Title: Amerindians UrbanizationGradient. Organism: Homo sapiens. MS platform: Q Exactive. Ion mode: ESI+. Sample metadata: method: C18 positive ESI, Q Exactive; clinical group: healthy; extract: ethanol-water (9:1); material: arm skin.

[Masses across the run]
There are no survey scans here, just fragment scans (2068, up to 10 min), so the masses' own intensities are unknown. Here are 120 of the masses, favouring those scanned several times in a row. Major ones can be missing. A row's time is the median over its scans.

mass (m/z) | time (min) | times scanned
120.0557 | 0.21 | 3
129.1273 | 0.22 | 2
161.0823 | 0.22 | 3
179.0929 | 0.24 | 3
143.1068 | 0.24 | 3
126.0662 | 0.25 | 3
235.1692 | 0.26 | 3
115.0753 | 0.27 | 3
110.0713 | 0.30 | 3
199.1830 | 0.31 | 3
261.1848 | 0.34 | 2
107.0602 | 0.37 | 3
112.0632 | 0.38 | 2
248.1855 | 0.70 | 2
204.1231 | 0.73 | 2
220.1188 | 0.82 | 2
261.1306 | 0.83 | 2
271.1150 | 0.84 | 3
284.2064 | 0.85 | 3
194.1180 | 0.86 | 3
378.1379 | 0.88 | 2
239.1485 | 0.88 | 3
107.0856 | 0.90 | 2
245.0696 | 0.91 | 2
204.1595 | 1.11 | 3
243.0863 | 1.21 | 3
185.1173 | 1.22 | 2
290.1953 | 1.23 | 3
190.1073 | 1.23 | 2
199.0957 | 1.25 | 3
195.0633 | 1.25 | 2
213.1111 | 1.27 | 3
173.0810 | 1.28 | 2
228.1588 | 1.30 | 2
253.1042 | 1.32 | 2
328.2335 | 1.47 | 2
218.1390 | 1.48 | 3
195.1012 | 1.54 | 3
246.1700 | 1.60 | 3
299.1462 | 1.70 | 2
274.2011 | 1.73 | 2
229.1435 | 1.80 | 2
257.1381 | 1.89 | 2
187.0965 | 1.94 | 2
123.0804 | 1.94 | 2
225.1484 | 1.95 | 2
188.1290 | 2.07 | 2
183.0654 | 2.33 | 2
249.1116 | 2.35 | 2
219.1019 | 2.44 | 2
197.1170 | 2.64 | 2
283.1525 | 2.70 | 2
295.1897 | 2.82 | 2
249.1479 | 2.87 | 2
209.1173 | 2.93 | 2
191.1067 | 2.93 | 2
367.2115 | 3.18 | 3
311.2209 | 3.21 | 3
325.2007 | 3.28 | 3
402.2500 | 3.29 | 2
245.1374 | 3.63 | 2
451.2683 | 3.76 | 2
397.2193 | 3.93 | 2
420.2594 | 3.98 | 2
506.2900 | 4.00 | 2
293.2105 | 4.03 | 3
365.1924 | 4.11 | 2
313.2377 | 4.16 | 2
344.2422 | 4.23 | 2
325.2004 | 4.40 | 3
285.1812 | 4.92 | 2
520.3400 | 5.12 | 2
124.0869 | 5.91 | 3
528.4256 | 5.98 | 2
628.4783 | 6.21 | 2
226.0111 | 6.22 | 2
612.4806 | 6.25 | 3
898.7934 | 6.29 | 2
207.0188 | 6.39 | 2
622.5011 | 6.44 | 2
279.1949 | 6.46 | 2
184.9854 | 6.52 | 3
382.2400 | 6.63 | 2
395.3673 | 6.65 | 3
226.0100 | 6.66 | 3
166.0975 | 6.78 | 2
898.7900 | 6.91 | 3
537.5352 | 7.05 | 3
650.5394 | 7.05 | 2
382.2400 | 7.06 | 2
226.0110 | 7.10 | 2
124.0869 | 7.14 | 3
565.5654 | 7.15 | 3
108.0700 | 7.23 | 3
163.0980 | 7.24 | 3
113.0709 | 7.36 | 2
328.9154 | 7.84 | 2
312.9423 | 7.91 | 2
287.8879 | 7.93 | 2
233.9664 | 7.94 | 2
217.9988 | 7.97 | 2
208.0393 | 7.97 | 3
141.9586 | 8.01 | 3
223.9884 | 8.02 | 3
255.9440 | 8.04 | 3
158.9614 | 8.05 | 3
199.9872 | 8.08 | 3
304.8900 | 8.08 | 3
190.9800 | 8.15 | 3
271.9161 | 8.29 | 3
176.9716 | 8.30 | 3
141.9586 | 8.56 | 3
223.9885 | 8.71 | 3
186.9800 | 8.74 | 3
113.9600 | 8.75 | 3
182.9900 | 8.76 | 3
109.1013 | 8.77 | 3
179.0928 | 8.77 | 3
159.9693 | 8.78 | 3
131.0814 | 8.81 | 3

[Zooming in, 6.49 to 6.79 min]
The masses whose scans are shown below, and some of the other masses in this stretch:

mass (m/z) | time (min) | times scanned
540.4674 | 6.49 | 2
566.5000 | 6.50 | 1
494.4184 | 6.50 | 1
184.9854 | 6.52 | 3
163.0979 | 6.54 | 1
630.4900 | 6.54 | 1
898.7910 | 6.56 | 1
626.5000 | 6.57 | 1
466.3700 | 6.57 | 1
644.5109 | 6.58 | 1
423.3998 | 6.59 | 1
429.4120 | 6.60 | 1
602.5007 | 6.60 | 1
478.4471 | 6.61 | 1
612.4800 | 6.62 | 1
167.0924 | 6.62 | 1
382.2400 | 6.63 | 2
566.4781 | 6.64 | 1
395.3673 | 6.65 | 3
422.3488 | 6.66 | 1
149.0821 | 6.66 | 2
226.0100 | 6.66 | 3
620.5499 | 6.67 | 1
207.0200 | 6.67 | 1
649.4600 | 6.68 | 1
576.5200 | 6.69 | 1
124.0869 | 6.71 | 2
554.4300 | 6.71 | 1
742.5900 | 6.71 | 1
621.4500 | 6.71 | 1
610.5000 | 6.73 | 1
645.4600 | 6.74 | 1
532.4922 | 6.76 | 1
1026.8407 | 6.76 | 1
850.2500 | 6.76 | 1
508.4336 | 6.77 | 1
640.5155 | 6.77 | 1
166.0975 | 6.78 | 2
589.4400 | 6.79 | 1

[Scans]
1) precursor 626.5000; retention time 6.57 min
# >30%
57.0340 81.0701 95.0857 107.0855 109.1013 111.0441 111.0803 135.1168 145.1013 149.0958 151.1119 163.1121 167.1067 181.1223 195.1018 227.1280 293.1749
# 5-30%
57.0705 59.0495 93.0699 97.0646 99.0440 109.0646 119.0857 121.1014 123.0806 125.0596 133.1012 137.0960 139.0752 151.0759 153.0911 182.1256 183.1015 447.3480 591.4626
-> Ion formula probably C36H68NO7+. Confidence 0.67.
Peaks: 57.0340 C3H5O+ | 57.0705 C4H9+ | 59.0495 C3H7O+ | 81.0701 C6H9+ | 93.0699 C7H9+ | 95.0857 C7H11+ | 97.0646 C6H9O+ | 99.0440 C5H7O2+ | 107.0855 C8H11+ | 109.0646 C7H9O+ | 109.1013 C8H13+ | 111.0441 C6H7O2+ | 111.0803 C7H11O+ | 119.0857 C9H11+ | 125.0596 C7H9O2+ | 135.1168 C10H15+ | 137.0960 C9H13O+ | 139.0752 C8H11O2+ | 145.1013 C11H13+ | 149.0958 C10H13O+ | 151.0759 C9H11O2+ | 151.1119 C10H15O+ | 153.0911 C9H13O2+ | 163.1121 C11H15O+ | 167.1067 C10H15O2+ | 181.1223 C11H17O2+ | 183.1015 C10H15O3+ | 195.1018 C11H15O3+ | 227.1280 C12H19O4+ | 293.1749 C17H25O4+ | 591.4626 C36H63O6+ loss of H2O + NH3

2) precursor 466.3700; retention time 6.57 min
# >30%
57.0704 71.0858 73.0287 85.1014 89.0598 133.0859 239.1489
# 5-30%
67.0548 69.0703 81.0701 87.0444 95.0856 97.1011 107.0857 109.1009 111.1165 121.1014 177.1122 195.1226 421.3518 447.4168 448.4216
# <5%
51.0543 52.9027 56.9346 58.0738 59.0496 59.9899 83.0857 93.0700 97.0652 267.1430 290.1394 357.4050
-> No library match. Formula: undetermined. By mass alone: 111.1165 C8H15+, 109.1009 C8H13+, 107.0857 C8H11+, 97.1011 C7H13+, 95.0856 C7H11+, 89.0598 C4H9O2+, 87.0444 C4H7O2+, 85.1014 C6H13+, 81.0701 C6H9+, 73.0287 C3H5O2+, 71.0858 C5H11+, 69.0703 C5H9+, 67.0548 C5H7+, 57.0704 C4H9+. Often a marker: 89.0598 (polyethylene glycol unit); isomers are possible.

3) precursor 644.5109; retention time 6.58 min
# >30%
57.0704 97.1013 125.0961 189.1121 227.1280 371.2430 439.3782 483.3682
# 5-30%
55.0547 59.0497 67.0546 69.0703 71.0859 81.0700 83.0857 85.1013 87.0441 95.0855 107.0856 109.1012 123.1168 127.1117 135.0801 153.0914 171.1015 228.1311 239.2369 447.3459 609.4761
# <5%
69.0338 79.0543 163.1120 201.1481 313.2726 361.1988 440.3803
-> C36H70NO8+; most likely C36H66O8 as [M+NH4]+. No structure assigned. Confidence 1.00. Class: Glycerolipids.
Peaks: 55.0547 C4H7+ | 57.0704 C4H9+ | 59.0497 C3H7O+ | 67.0546 C5H7+ | 69.0703 C5H9+ | 71.0859 C5H11+ | 79.0543 C6H7+ | 81.0700 C6H9+ | 83.0857 C6H11+ | 85.1013 C6H13+ | 87.0441 C4H7O2+ | 95.0855 C7H11+ | 97.1013 C7H13+ | 107.0856 C8H11+ | 109.1012 C8H13+ | 123.1168 C9H15+ | 127.1117 C8H15O+ | 153.0914 C9H13O2+ | 171.1015 C9H15O3+ | 189.1121 C9H17O4+ | 227.1280 C12H19O4+ | 239.2369 C16H31O+ | 313.2726 C19H37O3+ | 371.2430 C20H35O6+ | 439.3782 C27H51O4+ | 483.3682 C28H51O6+ | 609.4761 C36H65O7+ loss of H2O + NH3

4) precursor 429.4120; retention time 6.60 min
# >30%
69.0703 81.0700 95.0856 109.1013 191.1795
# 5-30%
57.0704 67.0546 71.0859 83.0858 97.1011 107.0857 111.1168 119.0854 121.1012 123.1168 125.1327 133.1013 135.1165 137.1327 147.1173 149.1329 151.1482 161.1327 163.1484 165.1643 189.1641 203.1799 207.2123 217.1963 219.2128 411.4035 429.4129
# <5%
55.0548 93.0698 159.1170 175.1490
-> Ion formula probably C30H53O+. This scan alone may not settle the call. Confidence 0.82.
Candidates for C30H52O [M+H]+, with the chance of each: Diplopterol, CC(C)(O)C1CCC2(C)C1CCC1(C)C2CCC2C3(C)CCCC(C)(C)C3CCC21C (0.08) | Ambrein, C=C1CCCC(C)(C)C1CCC(C)=CCCC1C(C)(O)CCC2C(C)(C)CCCC21C (0.04) | moretan-29-ol, CC(CO)C1CCC2(C)C1CCC1(C)C2CCC2C3(C)CCCC(C)(C)C3CCC21C (0.04) | something else (0.84)
Peaks: 57.0704 C4H9+ | 67.0546 C5H7+ | 69.0703 C5H9+ | 71.0859 C5H11+ | 81.0700 C6H9+ | 83.0858 C6H11+ | 93.0698 C7H9+ | 95.0856 C7H11+ | 97.1011 C7H13+ | 107.0857 C8H11+ | 109.1013 C8H13+ | 111.1168 C8H15+ | 119.0854 C9H11+ | 123.1168 C9H15+ | 125.1327 C9H17+ | 135.1165 C10H15+ | 137.1327 C10H17+ | 147.1173 C11H15+ | 149.1329 C11H17+ | 151.1482 C11H19+ | 159.1170 C12H15+ | 161.1327 C12H17+ | 163.1484 C12H19+ | 165.1643 C12H21+ | 175.1490 C13H19+ | 189.1641 C14H21+ | 191.1795 C14H23+ | 203.1799 C15H23+ | 217.1963 C16H25+ | 429.4129 precursor

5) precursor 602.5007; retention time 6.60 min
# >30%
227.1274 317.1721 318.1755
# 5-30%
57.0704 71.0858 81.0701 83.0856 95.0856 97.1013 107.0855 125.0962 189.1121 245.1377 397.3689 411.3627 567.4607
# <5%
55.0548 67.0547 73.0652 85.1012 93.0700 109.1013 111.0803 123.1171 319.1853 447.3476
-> Composition C34H68NO7+; not identified further. This scan alone may not settle the call.

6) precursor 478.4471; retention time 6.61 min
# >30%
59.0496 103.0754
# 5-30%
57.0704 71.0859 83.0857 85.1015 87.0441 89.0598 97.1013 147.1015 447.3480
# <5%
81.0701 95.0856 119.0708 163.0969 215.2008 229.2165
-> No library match. Formula: undetermined. By mass alone: 97.1013 C7H13+, 89.0598 C4H9O2+, 87.0441 C4H7O2+, 85.1015 C6H13+, 83.0857 C6H11+, 71.0859 C5H11+, 59.0496 C3H7O+, 57.0704 C4H9+.

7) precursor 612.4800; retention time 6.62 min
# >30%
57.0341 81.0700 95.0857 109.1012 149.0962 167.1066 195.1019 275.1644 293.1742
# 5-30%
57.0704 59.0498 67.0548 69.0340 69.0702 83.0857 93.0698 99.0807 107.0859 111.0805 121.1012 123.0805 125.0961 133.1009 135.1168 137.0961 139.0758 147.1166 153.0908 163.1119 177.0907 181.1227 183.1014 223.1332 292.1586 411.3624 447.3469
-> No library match. Ranked ion formulas (unconfirmed): C35H66NO7+ 0.09. By mass alone: 147.1166 C11H15+, 135.1168 C10H15+, 109.1012 C8H13+, 107.0859 C8H11+, 99.0807 C6H11O+, 95.0857 C7H11+, 93.0698 C7H9+, 83.0857 C6H11+, 81.0700 C6H9+, 69.0702 C5H9+, 69.0340 C4H5O+, 67.0548 C5H7+, 59.0498 C3H7O+, 57.0704 C4H9+, 57.0341 C3H5O+.

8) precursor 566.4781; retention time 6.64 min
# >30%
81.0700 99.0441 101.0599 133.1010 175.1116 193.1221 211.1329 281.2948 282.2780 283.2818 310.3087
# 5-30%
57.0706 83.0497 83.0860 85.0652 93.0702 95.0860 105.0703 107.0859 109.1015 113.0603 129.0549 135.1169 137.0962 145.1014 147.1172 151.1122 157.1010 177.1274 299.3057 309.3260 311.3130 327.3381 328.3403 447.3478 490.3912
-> Ion formula probably C34H64NO5+. The call may need more than this one scan. Confidence 0.51.
Peaks: 57.0706 C4H9+ | 81.0700 C6H9+ | 83.0497 C5H7O+ | 83.0860 C6H11+ | 85.0652 C5H9O+ | 93.0702 C7H9+ | 95.0860 C7H11+ | 99.0441 C5H7O2+ | 101.0599 C5H9O2+ | 105.0703 C8H9+ | 107.0859 C8H11+ | 109.1015 C8H13+ | 113.0603 C6H9O2+ | 129.0549 C6H9O3+ | 135.1169 C10H15+ | 137.0962 C9H13O+ | 145.1014 C11H13+ | 147.1172 C11H15+ | 151.1122 C10H15O+ | 157.1010 C12H13+ | 175.1116 C12H15O+ | 177.1274 C12H17O+ | 193.1221 C12H17O2+ | 211.1329 C12H19O3+ | 282.2780 C18H36NO+ | 310.3087 C20H40NO+

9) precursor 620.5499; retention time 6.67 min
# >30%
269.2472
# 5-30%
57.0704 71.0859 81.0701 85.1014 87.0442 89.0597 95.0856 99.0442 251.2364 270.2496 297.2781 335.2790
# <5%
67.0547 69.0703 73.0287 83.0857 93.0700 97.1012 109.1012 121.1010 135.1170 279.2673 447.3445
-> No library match. Formula: undetermined. By mass alone: 95.0856 C7H11+, 89.0597 C4H9O2+, 87.0442 C4H7O2+, 85.1014 C6H13+, 81.0701 C6H9+, 71.0859 C5H11+, 57.0704 C4H9+.

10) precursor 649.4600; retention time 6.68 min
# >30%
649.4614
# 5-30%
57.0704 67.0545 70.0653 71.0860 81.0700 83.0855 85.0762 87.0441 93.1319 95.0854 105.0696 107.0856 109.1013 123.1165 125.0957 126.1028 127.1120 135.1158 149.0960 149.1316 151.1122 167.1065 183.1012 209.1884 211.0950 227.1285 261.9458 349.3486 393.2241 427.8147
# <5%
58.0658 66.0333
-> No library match. Formula: undetermined. By mass alone: 151.1122 C10H15O+, 123.1165 C9H15+, 109.1013 C8H13+, 107.0856 C8H11+, 105.0696 C8H9+, 95.0854 C7H11+, 87.0441 C4H7O2+, 85.0762 C4H9N2+, 83.0855 C6H11+, 81.0700 C6H9+, 71.0860 C5H11+, 70.0653 C4H8N+, 67.0545 C5H7+, 66.0333 C4H4N+, 58.0658 C3H8N+, 57.0704 C4H9+. Often a marker: 70.0653 (proline immonium); isomers are possible.

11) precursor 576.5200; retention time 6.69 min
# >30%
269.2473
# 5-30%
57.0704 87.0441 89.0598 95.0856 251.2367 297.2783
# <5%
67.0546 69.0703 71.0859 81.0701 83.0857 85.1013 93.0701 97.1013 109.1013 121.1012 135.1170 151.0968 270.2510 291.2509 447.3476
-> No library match. Ranked ion formulas (unconfirmed): C33H70NO6+ 0.68. If right, neutral C33H66O6, [M+NH4]+. If C33H70NO6+: fragment formulas: 297.2783 C19H37O2+, 269.2473 C17H33O2+, 251.2367 C17H31O+, 95.0856 C7H11+, 87.0441 C4H7O2+, 85.1013 C6H13+, 71.0859 C5H11+, 57.0704 C4H9+.

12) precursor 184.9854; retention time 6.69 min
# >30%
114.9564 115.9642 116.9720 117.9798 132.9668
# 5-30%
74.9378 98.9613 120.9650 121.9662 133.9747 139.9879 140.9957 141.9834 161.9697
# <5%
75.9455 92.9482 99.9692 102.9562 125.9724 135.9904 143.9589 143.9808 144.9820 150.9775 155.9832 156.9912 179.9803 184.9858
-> Reads as inorganic or metal-containing ion. Confidence 0.80.

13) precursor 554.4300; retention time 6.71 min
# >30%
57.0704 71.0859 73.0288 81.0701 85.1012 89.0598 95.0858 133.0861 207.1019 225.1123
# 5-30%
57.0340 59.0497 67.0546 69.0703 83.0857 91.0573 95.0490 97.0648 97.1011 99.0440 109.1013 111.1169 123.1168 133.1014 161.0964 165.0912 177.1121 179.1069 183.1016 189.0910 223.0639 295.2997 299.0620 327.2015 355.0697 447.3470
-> Ion formula probably C28H60NO9+. This scan alone may not settle the call. Confidence 0.61.
Candidates for C28H56O9 [M+NH4]+, with the chance of each: CCCCCCCCCCCCCC(=O)OCCOCCOCCOCCOCCOCCOCCO (0.14) | something else (0.86)
Peaks: 57.0340 C3H5O+ | 57.0704 C4H9+ | 59.0497 C3H7O+ | 67.0546 C5H7+ | 69.0703 C5H9+ | 71.0859 C5H11+ | 73.0288 C3H5O2+ | 81.0701 C6H9+ | 83.0857 C6H11+ | 85.1012 C6H13+ | 89.0598 C4H9O2+ | 95.0490 C6H7O+ | 95.0858 C7H11+ | 97.0648 C6H9O+ | 97.1011 C7H13+ | 99.0440 C5H7O2+ | 109.1013 C8H13+ | 111.1169 C8H15+ | 123.1168 C9H15+ | 161.0964 C11H13O+ | 165.0912 C10H13O2+ | 177.1121 C8H17O4+ | 179.1069 C11H15O2+ | 183.1016 C10H15O3+ | 189.0910 C12H13O2+ | 207.1019 C12H15O3+ | 225.1123 C12H17O4+ | 295.2997 C20H39O+ | 327.2015 C14H31O8+

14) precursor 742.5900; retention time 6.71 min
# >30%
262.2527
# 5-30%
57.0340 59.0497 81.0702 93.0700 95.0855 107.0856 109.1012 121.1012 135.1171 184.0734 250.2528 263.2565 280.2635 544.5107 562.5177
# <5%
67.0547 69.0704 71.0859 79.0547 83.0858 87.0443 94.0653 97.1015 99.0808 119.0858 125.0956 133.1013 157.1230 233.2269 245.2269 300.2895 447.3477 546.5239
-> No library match. Ranked ion formulas (unconfirmed): C46H81NO4P+ 0.10. By mass alone: 135.1171 C10H15+, 109.1012 C8H13+, 107.0856 C8H11+, 95.0855 C7H11+, 93.0700 C7H9+, 81.0702 C6H9+, 59.0497 C3H7O+, 57.0340 C3H5O+.

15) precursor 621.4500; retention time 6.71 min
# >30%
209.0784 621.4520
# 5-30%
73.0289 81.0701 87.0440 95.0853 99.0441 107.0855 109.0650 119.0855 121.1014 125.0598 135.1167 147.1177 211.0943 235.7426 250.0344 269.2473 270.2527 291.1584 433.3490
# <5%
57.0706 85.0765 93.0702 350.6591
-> Ion formula probably C38H62NaO5+. Another ion of the same compound would help confirm this. Confidence 0.79.
Peaks: 57.0706 C4H9+ | 73.0289 C3H5O2+ | 81.0701 C6H9+ | 87.0440 C4H7O2+ | 93.0702 C7H9+ | 95.0853 C7H11+ | 99.0441 C5H7O2+ | 107.0855 C8H11+ | 109.0650 C7H9O+ | 119.0855 C9H11+ | 125.0598 C7H9O2+ | 135.1167 C10H15+ | 147.1177 C11H15+ | 209.0784 C9H14NaO4+ | 211.0943 C9H16NaO4+ | 269.2473 C17H33O2+ | 433.3490 C31H45O+ | 621.4520 precursor

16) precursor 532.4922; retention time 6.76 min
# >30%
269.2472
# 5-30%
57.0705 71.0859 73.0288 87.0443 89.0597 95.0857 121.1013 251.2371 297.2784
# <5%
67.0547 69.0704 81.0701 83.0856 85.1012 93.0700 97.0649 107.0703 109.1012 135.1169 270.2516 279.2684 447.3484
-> Ion formula probably C31H66NO5+. Another ion of the same compound would help confirm this. Confidence 0.67.
Peaks: 57.0705 C4H9+ | 71.0859 C5H11+ | 73.0288 C3H5O2+ | 81.0701 C6H9+ | 83.0856 C6H11+ | 87.0443 C4H7O2+ | 95.0857 C7H11+ | 107.0703 C4H11O3+ | 109.1012 C8H13+ | 251.2371 C17H31O+ | 269.2472 C17H33O2+

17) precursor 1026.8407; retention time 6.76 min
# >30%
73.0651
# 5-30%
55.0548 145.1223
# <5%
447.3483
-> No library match. Formula: undetermined. By mass alone: 73.0651 C4H9O+, 55.0548 C4H7+.

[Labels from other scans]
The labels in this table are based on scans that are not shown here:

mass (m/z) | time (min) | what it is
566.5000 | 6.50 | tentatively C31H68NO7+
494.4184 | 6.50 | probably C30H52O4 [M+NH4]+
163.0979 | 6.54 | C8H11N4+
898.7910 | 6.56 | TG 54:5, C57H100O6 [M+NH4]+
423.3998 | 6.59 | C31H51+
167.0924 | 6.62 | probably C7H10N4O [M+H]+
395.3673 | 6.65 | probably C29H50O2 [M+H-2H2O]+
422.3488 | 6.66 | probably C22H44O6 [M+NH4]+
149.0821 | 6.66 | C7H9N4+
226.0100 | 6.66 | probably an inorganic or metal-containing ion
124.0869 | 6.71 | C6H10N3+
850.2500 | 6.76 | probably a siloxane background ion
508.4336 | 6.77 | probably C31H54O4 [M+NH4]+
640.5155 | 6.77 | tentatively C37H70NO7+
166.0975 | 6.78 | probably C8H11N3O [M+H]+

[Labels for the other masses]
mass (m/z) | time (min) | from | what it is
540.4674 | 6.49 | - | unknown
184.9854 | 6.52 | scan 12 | probably an inorganic or metal-containing ion
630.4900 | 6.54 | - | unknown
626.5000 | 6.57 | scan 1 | tentatively C36H68NO7+
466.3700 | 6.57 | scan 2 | unknown
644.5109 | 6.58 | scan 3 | probably C36H66O8 [M+NH4]+
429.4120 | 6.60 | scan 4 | tentatively C30H53O+
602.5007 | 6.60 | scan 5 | probably C34H68NO7+
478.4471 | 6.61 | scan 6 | unknown
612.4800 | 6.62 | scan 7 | unknown
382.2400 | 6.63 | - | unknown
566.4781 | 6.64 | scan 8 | tentatively C34H64NO5+
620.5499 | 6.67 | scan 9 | unknown
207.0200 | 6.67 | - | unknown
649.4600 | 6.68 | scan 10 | unknown
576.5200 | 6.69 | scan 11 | unknown
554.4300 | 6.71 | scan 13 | tentatively C28H60NO9+
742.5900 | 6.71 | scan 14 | unknown
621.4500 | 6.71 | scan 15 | tentatively C38H62NaO5+
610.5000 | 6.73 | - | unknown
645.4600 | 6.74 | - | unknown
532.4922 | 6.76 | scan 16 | tentatively C31H66NO5+
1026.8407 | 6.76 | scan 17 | unknown
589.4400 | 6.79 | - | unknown